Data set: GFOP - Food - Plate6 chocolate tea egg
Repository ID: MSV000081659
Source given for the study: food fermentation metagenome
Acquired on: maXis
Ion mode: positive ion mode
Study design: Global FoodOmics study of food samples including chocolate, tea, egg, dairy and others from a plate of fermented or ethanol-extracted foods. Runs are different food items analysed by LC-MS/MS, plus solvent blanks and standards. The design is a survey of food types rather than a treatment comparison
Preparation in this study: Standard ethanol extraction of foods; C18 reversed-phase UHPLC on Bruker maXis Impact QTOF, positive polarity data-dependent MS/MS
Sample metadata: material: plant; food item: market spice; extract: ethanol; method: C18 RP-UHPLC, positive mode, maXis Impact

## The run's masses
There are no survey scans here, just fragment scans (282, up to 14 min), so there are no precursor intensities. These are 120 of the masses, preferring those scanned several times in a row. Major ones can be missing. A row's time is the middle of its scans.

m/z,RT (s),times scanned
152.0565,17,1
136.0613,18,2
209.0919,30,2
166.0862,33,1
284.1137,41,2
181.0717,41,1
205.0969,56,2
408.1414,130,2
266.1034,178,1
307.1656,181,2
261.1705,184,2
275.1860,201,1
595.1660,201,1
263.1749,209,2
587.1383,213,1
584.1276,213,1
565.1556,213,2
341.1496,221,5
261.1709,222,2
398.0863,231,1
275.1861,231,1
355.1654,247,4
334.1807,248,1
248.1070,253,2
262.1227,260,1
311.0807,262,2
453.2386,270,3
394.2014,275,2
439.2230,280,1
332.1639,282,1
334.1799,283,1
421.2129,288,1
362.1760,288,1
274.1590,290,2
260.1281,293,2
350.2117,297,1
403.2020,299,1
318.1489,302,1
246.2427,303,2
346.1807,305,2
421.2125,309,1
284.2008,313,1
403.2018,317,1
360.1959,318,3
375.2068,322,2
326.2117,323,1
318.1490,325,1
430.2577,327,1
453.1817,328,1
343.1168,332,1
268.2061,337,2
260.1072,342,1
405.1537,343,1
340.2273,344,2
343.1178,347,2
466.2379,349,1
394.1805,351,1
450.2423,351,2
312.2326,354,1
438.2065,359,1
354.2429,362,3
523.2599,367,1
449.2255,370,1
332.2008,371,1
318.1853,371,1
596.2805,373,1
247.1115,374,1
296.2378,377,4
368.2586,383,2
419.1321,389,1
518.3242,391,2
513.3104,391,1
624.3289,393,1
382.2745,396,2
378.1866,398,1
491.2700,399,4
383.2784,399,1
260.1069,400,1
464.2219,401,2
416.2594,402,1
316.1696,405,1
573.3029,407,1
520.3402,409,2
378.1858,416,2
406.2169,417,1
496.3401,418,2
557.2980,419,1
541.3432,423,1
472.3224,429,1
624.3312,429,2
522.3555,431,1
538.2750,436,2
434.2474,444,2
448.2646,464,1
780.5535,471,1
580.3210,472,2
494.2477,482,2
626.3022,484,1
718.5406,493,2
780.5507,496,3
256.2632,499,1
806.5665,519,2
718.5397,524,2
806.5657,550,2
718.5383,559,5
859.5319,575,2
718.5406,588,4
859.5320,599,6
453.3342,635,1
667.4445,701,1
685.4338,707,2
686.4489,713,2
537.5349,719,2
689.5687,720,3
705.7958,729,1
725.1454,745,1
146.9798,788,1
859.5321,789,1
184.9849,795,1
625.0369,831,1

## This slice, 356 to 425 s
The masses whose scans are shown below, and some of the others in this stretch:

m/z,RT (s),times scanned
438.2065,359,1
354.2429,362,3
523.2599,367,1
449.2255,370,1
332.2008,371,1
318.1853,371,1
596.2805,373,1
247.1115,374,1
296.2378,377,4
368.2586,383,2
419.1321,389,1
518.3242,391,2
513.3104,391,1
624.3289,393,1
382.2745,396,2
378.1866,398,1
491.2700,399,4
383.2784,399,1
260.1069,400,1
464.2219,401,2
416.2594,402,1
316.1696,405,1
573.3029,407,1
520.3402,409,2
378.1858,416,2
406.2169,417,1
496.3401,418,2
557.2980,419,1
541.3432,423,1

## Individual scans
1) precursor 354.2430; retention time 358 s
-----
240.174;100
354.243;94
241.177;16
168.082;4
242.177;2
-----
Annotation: Best ion formula, uncertain: C23H32NO2+. Confidence 0.90.
Peaks:
m/z 240.174 C17H22N+
m/z 354.243 precursor

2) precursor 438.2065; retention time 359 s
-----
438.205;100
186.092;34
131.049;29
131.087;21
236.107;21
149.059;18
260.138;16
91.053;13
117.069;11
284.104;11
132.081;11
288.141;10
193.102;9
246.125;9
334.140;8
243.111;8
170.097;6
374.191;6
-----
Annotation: Fragments with one fitting formula: 170.097 C12H12N+, 132.081 C9H10N+, 117.069 C9H9+, 91.053 C7H7+. Possible markers: 91.053 (benzyl or tropylium). No confident formula. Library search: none.

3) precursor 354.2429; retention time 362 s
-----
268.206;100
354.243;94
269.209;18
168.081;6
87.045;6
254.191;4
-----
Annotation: Best ion formula, uncertain: C23H32NO2+. This scan alone may not settle the call. Confidence 0.86.
Peaks:
m/z 87.045 C4H7O2+
m/z 168.081 C12H10N+
m/z 268.206 C19H26N+
m/z 354.243 precursor

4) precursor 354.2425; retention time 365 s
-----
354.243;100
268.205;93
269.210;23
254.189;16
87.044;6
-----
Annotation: Best ion formula, uncertain: C23H32NO2+. This scan alone may not settle the call. Confidence 0.84.
Peaks:
m/z 87.044 C4H7O2+
m/z 254.189 C18H24N+
m/z 268.205 C19H26N+
m/z 354.243 precursor

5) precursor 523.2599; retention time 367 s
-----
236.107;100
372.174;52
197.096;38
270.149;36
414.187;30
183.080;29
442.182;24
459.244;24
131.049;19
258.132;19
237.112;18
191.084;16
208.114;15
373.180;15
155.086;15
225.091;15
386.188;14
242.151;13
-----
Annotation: Losses from the precursor: CH2O2 + H2O to 459.244. Fragments with one fitting formula: 155.086 C12H11+. No confident formula. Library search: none.

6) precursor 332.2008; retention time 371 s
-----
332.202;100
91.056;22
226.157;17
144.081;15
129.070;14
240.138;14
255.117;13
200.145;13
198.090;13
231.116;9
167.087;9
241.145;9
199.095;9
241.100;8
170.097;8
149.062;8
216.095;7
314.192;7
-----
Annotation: Best ion formula, uncertain: C23H26NO+.

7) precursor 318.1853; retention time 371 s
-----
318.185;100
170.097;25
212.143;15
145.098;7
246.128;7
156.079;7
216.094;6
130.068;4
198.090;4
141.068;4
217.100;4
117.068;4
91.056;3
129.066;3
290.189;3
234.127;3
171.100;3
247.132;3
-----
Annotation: Best ion formula, uncertain: C22H24NO+. Confidence 0.56.
Chance of each structure for C22H23NO [M+H]+:
C=CCOCC1c2ccccc2CCc2c1c1ccccc1n2C, p=8%
OCC1C(c2ccccc2)Cc2[nH]c3ccccc3c2C1C1CC1, p=6%
something else, p=86%
Peaks:
m/z 170.097 C12H12N+
m/z 212.143 C15H18N+
m/z 217.100 C17H13+
m/z 234.127 C17H16N+
m/z 246.128 C18H16N+
m/z 290.189 C21H24N+
m/z 318.185 precursor

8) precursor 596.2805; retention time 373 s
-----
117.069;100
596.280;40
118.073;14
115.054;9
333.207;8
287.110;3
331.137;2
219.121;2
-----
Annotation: Fragments with one fitting formula: 117.069 C9H9+, 115.054 C9H7+. No confident formula. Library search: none.

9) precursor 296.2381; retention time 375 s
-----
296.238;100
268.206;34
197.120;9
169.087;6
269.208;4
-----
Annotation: Ion formula C21H30N+; adduct and structure open. This scan alone may not settle the call. Confidence 0.92.
Peaks:
m/z 197.120 C14H15N+•
m/z 268.206 C19H26N+
m/z 296.238 precursor

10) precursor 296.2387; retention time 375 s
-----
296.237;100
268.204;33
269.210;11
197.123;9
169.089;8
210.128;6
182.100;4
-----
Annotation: Ion formula C21H30N+; adduct and structure open. This scan alone may not settle the call. Confidence 0.91.
Peaks:
m/z 169.089 C12H11N+•
m/z 210.128 C15H16N+
m/z 268.204 C19H26N+
m/z 296.237 precursor

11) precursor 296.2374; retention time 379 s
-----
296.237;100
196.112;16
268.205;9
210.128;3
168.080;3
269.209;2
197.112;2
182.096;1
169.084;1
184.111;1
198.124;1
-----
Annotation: Ion formula C21H30N+; adduct and structure open. Confidence 0.99.
Peaks:
m/z 168.080 C12H10N+
m/z 182.096 C13H12N+
m/z 196.112 C14H14N+
m/z 210.128 C15H16N+
m/z 268.205 C19H26N+
m/z 296.237 precursor

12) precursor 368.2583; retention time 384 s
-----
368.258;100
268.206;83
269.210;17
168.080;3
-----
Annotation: Formula candidates: C24H34NO2+ 0.81. Top candidate: [M+H]+ of C24H33NO2. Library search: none.

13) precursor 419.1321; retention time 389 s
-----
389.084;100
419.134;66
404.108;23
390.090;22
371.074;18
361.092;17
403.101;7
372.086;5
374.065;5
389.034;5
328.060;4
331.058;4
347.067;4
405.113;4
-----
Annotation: [M+H]+ of C21H22O9; a weak lead is 7-Hydroxy-3,3',4',5,6,8-hexamethoxyflavone, COc1ccc(-c2oc3c(OC)c(O)c(OC)c(OC)c3c(=O)c2OC)cc1OC or something close to it. Confidence 0.53. Class: Flavonoids.
Peaks:
m/z 361.092 C18H17O8+
m/z 371.074 C19H15O8+
m/z 389.084 C19H17O9+
m/z 403.101 C20H19O9+
m/z 404.108 C20H20O9+•
m/z 419.134 precursor

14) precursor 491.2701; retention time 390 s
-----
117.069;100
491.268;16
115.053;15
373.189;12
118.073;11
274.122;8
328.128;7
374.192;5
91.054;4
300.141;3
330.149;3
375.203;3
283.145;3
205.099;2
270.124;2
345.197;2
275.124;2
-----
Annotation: Fragments with one fitting formula: 117.069 C9H9+, 115.053 C9H7+. No confident formula. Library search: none.

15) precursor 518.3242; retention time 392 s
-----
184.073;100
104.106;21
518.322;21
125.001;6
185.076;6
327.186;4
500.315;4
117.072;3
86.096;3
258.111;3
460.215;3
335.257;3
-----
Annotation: LPC 18:3, C26H48NO7P, [M+H]+; lysophosphatidylcholine by its class-specific fragments.
Peaks:
m/z 104.106 C5H14NO+
m/z 184.073 C5H15NO4P+
m/z 518.322 precursor

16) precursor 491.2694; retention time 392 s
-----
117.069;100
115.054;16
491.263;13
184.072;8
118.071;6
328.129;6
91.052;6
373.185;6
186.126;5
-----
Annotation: Fragments with one fitting formula: 117.069 C9H9+, 115.054 C9H7+. No confident formula. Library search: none.

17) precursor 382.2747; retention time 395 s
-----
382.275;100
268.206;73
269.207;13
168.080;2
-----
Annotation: Formula candidates: C25H36NO2+ 0.56. Top candidate: [M+H]+ of C25H35NO2. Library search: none.

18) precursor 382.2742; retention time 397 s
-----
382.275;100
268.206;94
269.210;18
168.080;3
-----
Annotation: Formula candidates: C25H36NO2+ 0.56. Top candidate: [M+H]+ of C25H35NO2. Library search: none.

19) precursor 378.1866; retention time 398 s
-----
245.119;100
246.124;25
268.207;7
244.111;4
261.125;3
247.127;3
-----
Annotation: Formula candidates: C17H33NO4PS+ 0.26. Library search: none.

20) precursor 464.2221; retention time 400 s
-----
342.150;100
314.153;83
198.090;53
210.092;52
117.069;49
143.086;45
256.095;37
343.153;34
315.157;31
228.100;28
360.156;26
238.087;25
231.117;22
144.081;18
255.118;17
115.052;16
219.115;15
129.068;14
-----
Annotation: Fragments with one fitting formula: 144.081 C10H10N+, 117.069 C9H9+. No confident formula. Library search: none.

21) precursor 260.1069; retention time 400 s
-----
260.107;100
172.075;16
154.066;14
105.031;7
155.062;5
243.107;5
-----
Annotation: Likely formula C18H13NO ([M+H]+, ion C18H14NO+).

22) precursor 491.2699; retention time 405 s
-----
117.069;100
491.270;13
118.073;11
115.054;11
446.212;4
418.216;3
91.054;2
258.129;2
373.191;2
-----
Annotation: Fragments with one fitting formula: 117.069 C9H9+, 115.054 C9H7+. Formula candidates: C30H36FN2O3+ 0.10. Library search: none.

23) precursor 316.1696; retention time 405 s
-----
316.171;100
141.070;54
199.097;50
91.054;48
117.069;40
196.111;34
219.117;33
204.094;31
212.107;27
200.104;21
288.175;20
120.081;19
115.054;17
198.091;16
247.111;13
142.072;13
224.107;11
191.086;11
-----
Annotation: Fragments with one fitting formula: 141.070 C11H9+, 120.081 C8H10N+, 117.069 C9H9+, 115.054 C9H7+, 91.054 C7H7+. Possible markers: 120.081 (phenylalanine immonium), 91.054 (benzyl or tropylium). No confident formula. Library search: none.

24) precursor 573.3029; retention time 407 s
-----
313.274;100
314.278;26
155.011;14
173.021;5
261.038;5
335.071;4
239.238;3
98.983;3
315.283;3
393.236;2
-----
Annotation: Likely the lipid LPI 16:0 (C25H49O12P, [M+H]+). Confidence 0.90.
Peaks:
m/z 155.011 C3H8O5P+
m/z 173.021 C3H10O6P+
m/z 261.038 C13H9O6+
m/z 313.274 C19H37O3+

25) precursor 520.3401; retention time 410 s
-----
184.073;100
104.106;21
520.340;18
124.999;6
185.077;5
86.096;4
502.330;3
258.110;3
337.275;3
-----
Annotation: LPC 18:2, C26H50NO7P, [M+H]+; lysophosphatidylcholine by its class-specific fragments. Double-bond position and branching are not determined.
Peaks:
m/z 86.096 C5H12N+
m/z 104.106 C5H14NO+
m/z 124.999 C2H6O4P+
m/z 184.073 C5H15NO4P+
m/z 520.340 precursor

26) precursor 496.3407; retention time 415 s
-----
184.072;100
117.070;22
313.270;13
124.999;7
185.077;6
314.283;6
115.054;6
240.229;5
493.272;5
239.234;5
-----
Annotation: Ion formula C24H51NO7P+; adduct and structure open. Confidence 0.99. Class: Glycerophospholipids.
Peaks:
m/z 115.054 C9H7+
m/z 117.070 C9H9+
m/z 124.999 C2H6O4P+
m/z 184.072 C5H15NO4P+
m/z 314.283 C22H36N+

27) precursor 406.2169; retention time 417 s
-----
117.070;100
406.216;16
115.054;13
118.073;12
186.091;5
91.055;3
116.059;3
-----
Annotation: Fragments with one fitting formula: 117.070 C9H9+, 115.054 C9H7+. No confident formula. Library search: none.

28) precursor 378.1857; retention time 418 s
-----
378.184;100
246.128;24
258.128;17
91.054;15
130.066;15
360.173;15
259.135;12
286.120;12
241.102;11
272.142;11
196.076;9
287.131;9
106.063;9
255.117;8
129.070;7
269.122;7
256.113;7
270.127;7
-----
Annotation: Losses from the precursor: H2O to 360.173. Fragments with one fitting formula: 129.070 C10H9+, 91.054 C7H7+. Possible markers: 91.054 (benzyl or tropylium). Formula candidates: C17H33NO4PS+ 0.34. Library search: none.

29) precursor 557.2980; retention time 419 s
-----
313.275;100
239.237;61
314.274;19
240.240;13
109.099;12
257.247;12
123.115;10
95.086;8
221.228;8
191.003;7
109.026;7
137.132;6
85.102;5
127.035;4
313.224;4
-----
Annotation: Best ion formula, uncertain: C25H49O11S+. Another ion of the same compound would help confirm this.

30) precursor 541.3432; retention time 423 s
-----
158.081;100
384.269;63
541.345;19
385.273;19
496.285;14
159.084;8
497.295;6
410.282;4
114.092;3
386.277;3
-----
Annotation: Losses from the precursor: C2H7N to 496.285. Fragments with one fitting formula: 158.081 C7H12NO3+. No confident formula. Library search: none.

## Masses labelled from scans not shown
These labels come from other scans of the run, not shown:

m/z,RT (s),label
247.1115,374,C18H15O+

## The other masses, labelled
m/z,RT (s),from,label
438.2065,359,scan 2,not assigned
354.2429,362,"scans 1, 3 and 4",tentatively C23H32NO2+
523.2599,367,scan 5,not assigned
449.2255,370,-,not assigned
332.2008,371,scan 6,tentatively C23H26NO+
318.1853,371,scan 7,tentatively C22H24NO+
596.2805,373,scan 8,not assigned
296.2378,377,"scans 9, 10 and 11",probably C21H30N+
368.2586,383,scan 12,not assigned
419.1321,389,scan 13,"tentatively 7-Hydroxy-3,3',4',5,6,8-hexamethoxyflavone or an isomer, C21H22O9 [M+H]+"
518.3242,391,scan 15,"LPC 18:3, C26H48NO7P [M+H]+"
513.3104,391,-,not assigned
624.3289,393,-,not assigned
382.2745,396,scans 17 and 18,not assigned
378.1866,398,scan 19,not assigned
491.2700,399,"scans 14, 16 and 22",not assigned
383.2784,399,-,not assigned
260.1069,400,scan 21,probably C18H13NO [M+H]+
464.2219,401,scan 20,not assigned
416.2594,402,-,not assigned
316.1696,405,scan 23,not assigned
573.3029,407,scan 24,"likely LPI 16:0, C25H49O12P [M+H]+"
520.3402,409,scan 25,"LPC 18:2, C26H50NO7P [M+H]+"
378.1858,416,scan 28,not assigned
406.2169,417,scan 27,not assigned
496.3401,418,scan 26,C24H51NO7P+
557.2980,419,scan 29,tentatively C25H49O11S+
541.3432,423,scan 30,not assigned